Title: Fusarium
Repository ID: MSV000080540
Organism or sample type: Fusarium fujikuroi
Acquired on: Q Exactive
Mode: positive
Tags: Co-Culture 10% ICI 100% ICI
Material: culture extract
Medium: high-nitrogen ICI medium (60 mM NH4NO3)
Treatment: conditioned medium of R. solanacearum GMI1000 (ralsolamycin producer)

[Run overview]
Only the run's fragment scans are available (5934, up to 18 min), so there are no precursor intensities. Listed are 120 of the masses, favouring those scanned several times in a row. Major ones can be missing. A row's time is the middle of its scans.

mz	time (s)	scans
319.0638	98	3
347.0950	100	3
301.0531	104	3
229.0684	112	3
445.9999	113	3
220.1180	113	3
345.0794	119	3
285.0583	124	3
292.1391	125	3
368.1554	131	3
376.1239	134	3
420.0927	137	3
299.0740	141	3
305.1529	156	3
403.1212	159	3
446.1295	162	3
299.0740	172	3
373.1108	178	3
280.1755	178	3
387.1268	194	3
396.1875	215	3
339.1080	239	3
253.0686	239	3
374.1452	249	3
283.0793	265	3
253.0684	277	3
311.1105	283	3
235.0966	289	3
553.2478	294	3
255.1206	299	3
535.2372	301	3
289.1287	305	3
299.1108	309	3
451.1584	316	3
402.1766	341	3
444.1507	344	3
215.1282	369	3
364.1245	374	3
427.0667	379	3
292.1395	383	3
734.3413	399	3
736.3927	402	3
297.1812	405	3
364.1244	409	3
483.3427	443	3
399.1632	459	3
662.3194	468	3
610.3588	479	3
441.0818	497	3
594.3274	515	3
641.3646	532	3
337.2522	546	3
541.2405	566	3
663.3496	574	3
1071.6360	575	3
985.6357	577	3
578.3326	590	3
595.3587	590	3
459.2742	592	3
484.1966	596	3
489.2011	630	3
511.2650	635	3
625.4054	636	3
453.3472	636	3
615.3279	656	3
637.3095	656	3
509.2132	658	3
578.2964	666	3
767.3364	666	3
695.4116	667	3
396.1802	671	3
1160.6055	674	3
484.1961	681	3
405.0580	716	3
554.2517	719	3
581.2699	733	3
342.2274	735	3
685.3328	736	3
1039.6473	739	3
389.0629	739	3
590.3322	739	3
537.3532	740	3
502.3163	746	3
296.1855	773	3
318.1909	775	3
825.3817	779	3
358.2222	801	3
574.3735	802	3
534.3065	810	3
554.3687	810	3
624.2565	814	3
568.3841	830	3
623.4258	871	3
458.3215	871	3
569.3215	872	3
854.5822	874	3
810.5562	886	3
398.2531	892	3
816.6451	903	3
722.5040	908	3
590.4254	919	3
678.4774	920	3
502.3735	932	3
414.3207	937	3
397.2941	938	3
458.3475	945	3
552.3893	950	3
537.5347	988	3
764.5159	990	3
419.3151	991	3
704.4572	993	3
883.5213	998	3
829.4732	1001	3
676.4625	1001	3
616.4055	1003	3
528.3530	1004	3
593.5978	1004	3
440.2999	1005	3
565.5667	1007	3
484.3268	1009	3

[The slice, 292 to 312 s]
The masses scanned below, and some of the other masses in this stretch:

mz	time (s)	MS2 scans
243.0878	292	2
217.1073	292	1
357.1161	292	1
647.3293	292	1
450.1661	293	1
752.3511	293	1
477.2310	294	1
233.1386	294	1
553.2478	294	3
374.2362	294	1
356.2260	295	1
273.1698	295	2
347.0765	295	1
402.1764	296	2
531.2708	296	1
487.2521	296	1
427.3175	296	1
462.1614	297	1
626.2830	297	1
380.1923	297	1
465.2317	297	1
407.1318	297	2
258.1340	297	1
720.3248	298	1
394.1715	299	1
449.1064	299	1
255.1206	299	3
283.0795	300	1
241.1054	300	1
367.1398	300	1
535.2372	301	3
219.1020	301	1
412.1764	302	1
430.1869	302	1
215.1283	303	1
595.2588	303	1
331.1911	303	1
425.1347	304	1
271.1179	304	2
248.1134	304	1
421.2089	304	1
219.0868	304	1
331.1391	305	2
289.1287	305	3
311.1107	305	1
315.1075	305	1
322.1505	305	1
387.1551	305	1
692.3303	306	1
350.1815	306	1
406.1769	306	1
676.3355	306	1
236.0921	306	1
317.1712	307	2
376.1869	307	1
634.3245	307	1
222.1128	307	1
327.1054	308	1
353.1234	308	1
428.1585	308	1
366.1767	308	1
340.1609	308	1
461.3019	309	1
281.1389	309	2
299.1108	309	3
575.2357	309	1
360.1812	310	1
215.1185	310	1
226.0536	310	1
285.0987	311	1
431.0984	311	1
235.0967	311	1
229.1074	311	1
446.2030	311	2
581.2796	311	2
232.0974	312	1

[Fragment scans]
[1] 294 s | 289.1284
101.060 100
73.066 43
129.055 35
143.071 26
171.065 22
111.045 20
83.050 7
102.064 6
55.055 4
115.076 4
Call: By mass alone: 129.055 C6H9O3+, 111.045 C6H7O2+, 101.060 C5H9O2+, 83.050 C5H7O+. No formula scored well. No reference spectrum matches.

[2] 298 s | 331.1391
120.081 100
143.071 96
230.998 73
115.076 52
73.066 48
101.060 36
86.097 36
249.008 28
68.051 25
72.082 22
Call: By mass alone: 120.081 C8H10N+, 115.076 C6H11O2+, 101.060 C5H9O2+, 86.097 C5H12N+. Often a marker: 120.081 (phenylalanine immonium), 86.097 (leucine or isoleucine immonium); isomers are possible. No formula scored well. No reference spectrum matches.

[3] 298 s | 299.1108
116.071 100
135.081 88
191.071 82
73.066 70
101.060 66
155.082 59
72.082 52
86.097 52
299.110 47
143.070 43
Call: By mass alone: 135.081 C9H11O+, 116.071 C5H10NO2+, 101.060 C5H9O2+, 86.097 C5H12N+. Often a marker: 86.097 (leucine or isoleucine immonium); isomers are possible. No formula scored well. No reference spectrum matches.

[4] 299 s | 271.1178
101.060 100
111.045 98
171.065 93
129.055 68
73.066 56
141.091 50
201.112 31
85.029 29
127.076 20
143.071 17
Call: By mass alone: 141.091 C8H13O2+, 129.055 C6H9O3+, 111.045 C6H7O2+, 101.060 C5H9O2+, 85.029 C4H5O2+. Ranked ion formulas (unconfirmed): C13H19O6+, score 0.74. The first would be C13H18O6 as [M+H]+. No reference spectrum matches.

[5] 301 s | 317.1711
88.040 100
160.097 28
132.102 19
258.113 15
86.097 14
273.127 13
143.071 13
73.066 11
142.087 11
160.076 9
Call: By mass alone: 142.087 C7H12NO2+, 132.102 C6H14NO2+, 88.040 C3H6NO2+, 86.097 C5H12N+. Ranked ion formulas (unconfirmed): C14H25N2O6+, score 0.09. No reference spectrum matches.

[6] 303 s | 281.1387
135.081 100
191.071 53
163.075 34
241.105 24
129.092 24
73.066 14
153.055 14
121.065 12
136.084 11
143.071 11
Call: Losses from the precursor: C6H10O4 to 135.081. Fragment formulas: 191.071 C11H11O3+, 135.081 C9H11O+. C15H21O5+; most likely C15H20O5 as [M+H]+. No structure assigned. Confidence 0.76.

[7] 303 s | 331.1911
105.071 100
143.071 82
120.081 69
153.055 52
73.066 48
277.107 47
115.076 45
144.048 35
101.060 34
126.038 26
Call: By mass alone: 153.055 C8H9O3+, 120.081 C8H10N+, 115.076 C6H11O2+, 105.071 C8H9+, 101.060 C5H9O2+. Often a marker: 120.081 (phenylalanine immonium); isomers are possible. No formula scored well. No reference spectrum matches.

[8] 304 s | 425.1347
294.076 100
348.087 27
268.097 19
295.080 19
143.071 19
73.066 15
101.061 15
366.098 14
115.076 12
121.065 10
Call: By mass alone: 121.065 C8H9O+, 115.076 C6H11O2+, 101.061 C5H9O2+. Ranked ion formulas (unconfirmed): C22H21N2O7+, score 0.12. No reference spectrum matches.

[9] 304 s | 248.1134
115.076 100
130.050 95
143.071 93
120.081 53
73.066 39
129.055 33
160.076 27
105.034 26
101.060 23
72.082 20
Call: Losses from the precursor: C6H8O6 to 72.082. Tentative composition C10H18NO6+. This scan alone may not settle the call. Confidence 0.63.

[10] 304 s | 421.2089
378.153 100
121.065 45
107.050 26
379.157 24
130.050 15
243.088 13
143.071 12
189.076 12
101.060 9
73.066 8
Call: By mass alone: 130.050 C5H8NO3+, 121.065 C8H9O+, 107.050 C7H7O+, 101.060 C5H9O2+. No formula scored well. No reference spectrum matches.

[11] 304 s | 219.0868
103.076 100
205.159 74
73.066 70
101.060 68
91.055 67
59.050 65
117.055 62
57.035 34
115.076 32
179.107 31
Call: Losses from the precursor: C6H10O5 to 57.035. By mass alone: 117.055 C5H9O3+, 115.076 C6H11O2+, 103.076 C5H11O2+, 101.060 C5H9O2+. No formula scored well. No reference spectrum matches.

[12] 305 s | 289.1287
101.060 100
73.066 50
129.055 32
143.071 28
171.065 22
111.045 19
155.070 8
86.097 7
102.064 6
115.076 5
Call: By mass alone: 129.055 C6H9O3+, 115.076 C6H11O2+, 111.045 C6H7O2+, 101.060 C5H9O2+, 86.097 C5H12N+. No formula scored well. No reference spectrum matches.

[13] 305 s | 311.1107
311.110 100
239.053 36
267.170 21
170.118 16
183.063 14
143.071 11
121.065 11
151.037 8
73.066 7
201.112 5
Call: Tentative composition C13H20NaO7+. This spectrum alone may not be enough to confirm it. Confidence 0.64.

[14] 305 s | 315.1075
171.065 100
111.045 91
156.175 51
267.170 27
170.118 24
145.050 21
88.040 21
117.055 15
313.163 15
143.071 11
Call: Tentative composition C14H19O8+. Confidence 0.59.

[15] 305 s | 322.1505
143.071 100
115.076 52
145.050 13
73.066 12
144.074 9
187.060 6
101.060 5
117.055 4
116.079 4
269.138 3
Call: Tentative composition C13H24NO8+. Confidence 0.55.

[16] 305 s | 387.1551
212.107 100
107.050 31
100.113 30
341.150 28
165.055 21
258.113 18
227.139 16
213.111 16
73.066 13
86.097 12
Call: Losses from the precursor: CH2O2 to 341.150, C5H7NO3 to 258.113. Fragments: 212.107 C14H14NO+, 107.050 C7H7O+, 100.113 C6H14N+. Tentative composition C20H23N2O6+. Confidence 0.60.

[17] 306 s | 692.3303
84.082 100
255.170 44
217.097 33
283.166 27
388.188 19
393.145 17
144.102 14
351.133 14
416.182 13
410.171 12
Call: By mass alone: 144.102 C7H14NO2+, 84.082 C5H10N+. Often a marker: 84.082 (lysine or pipecolate immonium); isomers are possible. No formula scored well. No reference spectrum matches.

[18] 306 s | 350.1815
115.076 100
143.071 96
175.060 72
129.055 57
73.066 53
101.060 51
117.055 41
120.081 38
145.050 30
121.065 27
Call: Assigned product ions: 175.060 C7H11O5+, 129.055 C6H9O3+, 115.076 C6H11O2+. Tentative composition C15H28NO8+. Confidence 0.75.

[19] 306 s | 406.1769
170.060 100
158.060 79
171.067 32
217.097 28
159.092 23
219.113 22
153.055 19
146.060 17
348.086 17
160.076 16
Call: By mass alone: 171.067 C9H7N4+, 159.092 C10H11N2+. Often a marker: 159.092 (tryptophan immonium); isomers are possible. No formula scored well. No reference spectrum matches.

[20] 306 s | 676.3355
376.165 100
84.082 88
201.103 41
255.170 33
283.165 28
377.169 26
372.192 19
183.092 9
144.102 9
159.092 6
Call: By mass alone: 159.092 C10H11N2+, 84.082 C5H10N+. Often a marker: 84.082 (lysine or pipecolate immonium); isomers are possible. No formula scored well. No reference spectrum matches.

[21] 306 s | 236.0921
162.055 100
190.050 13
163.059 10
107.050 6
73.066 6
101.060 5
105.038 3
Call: Fragments: 190.050 C10H8NO3+, 162.055 C9H8NO2+, 107.050 C7H7O+, 73.066 C4H9O+. C12H14NO4+; most likely C12H13NO4 as [M+H]+. No structure assigned. Confidence 0.91.
Candidates for C12H13NO4 [M+H]+, with the chance of each:
CCOC(=O)CC1C(=O)Nc2ccc(O)cc21 (in silico), p=0.11
not listed, p=0.89

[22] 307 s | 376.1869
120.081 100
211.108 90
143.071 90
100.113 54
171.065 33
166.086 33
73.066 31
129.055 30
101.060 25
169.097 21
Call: Ranked ion formulas (unconfirmed): C19H26N3O5+, score 0.61. The first would be C19H25N3O5 as [M+H]+. Assuming C19H26N3O5+: assigned product ions: 211.108 C10H15N2O3+, 171.065 C8H11O4+, 120.081 C8H10N+, 100.113 C6H14N+. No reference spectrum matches.

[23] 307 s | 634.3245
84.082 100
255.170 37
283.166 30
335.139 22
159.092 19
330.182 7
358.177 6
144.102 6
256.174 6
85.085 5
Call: By mass alone: 159.092 C10H11N2+, 144.102 C7H14NO2+, 84.082 C5H10N+. Often a marker: 159.092 (tryptophan immonium), 84.082 (lysine or pipecolate immonium); isomers are possible. No formula scored well. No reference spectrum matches.

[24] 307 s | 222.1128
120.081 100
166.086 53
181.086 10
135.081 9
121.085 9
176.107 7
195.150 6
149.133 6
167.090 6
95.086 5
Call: C12H16NO3+; most likely C12H15NO3 as [M+H]+. No structure assigned. Confidence 0.87.

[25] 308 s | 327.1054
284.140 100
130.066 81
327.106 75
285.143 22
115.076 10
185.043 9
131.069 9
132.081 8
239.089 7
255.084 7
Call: By mass alone: 132.081 C9H10N+, 130.066 C9H8N+, 115.076 C6H11O2+. Often a marker: 130.066 (indole methylene); isomers are possible. No formula scored well. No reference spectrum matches.

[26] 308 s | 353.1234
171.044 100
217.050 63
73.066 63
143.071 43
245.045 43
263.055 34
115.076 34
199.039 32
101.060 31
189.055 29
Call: By mass alone: 115.076 C6H11O2+, 101.060 C5H9O2+. No formula scored well. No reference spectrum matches.

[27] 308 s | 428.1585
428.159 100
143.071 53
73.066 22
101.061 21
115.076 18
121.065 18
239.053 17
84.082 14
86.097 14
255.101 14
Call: By mass alone: 121.065 C8H9O+, 115.076 C6H11O2+, 101.061 C5H9O2+, 86.097 C5H12N+, 84.082 C5H10N+. Often a marker: 86.097 (leucine or isoleucine immonium), 84.082 (lysine or pipecolate immonium); isomers are possible. No formula scored well. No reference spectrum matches.

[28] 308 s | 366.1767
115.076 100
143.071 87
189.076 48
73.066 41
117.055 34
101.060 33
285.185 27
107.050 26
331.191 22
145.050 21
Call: By mass alone: 117.055 C5H9O3+, 115.076 C6H11O2+, 107.050 C7H7O+, 101.060 C5H9O2+. No formula scored well. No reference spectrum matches.

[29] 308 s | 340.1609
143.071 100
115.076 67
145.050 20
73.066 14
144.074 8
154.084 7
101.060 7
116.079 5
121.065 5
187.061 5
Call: By mass alone: 115.076 C6H11O2+, 101.060 C5H9O2+. No formula scored well. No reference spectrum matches.

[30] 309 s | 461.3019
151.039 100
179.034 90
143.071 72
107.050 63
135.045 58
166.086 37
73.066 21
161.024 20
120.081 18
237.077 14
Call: By mass alone: 120.081 C8H10N+, 107.050 C7H7O+. Often a marker: 120.081 (phenylalanine immonium); isomers are possible. Ranked ion formulas (unconfirmed): C26H41N2O5+, score 0.11. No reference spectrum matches.

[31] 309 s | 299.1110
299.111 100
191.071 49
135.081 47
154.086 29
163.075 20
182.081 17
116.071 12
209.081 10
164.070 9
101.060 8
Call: Tentative composition C12H20NaO7+. This ion alone may not settle the call. Confidence 0.59.

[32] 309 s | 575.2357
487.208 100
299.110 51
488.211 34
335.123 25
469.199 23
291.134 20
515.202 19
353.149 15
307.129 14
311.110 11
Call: No formula scored well. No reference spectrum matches.

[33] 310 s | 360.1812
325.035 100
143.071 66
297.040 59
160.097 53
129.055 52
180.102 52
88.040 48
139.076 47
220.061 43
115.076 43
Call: Tentative composition C20H26NO5+. This scan alone may not settle the call. Confidence 0.67.

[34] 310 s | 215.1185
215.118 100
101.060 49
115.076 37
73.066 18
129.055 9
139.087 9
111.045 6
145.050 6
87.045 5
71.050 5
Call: No formula scored well. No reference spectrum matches.

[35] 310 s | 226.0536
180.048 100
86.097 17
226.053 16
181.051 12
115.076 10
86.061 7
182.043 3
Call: Losses from the precursor: CH2O2 to 180.048. Ranked ion formulas (unconfirmed): C10H12NO3S+, score 0.83. The first would be C10H11NO3S as [M+H]+. Assuming C10H12NO3S+: fragments: 180.048 C9H10NOS+, 86.061 C4H8NO+. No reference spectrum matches.

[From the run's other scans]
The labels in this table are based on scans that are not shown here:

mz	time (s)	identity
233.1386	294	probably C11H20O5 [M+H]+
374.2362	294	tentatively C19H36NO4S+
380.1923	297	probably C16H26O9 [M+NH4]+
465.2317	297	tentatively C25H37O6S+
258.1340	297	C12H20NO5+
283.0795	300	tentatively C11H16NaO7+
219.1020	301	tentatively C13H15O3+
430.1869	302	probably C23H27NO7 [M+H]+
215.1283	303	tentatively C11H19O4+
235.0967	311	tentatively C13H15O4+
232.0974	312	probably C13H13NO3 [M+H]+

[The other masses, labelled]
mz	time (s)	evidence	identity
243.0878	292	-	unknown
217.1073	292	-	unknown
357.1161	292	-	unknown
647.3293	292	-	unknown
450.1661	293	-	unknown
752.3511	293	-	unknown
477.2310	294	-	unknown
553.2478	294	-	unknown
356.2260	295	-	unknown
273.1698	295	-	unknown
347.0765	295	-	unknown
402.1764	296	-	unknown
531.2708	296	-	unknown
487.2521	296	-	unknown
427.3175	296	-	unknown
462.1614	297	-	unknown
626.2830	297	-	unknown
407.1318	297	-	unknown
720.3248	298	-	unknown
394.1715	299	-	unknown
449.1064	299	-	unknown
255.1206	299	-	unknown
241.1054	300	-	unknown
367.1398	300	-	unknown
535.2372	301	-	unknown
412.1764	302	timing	probably [M+H-H2O]+ of the molecule that gives 430.1869 (C23H27NO7)
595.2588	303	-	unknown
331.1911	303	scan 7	unknown
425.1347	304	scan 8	unknown
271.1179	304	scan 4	unknown
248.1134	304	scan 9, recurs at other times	tentatively C10H18NO6+ (perhaps background, or a peak's tail)
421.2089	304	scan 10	unknown
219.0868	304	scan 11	unknown
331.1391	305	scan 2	unknown
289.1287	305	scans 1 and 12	unknown
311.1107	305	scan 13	tentatively C13H20NaO7+
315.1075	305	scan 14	tentatively C14H19O8+
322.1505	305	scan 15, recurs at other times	tentatively C13H24NO8+ (perhaps background, or a peak's tail)
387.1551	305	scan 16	tentatively C20H23N2O6+
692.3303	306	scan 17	unknown
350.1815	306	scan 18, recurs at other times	tentatively C15H28NO8+ (perhaps background, or a peak's tail)
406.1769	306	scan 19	unknown
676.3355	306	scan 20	unknown
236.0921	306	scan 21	probably C12H13NO4 [M+H]+
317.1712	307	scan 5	unknown
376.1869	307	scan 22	unknown
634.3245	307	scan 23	unknown
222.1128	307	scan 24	probably C12H15NO3 [M+H]+
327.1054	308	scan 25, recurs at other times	unknown (perhaps background, or a peak's tail)
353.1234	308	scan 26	unknown
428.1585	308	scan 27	unknown
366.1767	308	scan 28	unknown
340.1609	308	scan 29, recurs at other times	unknown (perhaps background, or a peak's tail)
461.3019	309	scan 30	unknown
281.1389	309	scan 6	probably C15H20O5 [M+H]+
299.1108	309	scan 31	tentatively C12H20NaO7+
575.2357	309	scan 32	unknown
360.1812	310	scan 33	tentatively C20H26NO5+
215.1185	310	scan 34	unknown
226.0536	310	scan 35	unknown
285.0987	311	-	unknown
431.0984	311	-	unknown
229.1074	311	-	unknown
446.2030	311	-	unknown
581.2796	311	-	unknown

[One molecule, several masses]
- At 302 s, 2 masses probably come from one molecule, C23H27NO7: 430.1869 [M+H]+ and 412.1764 [M+H-H2O]+.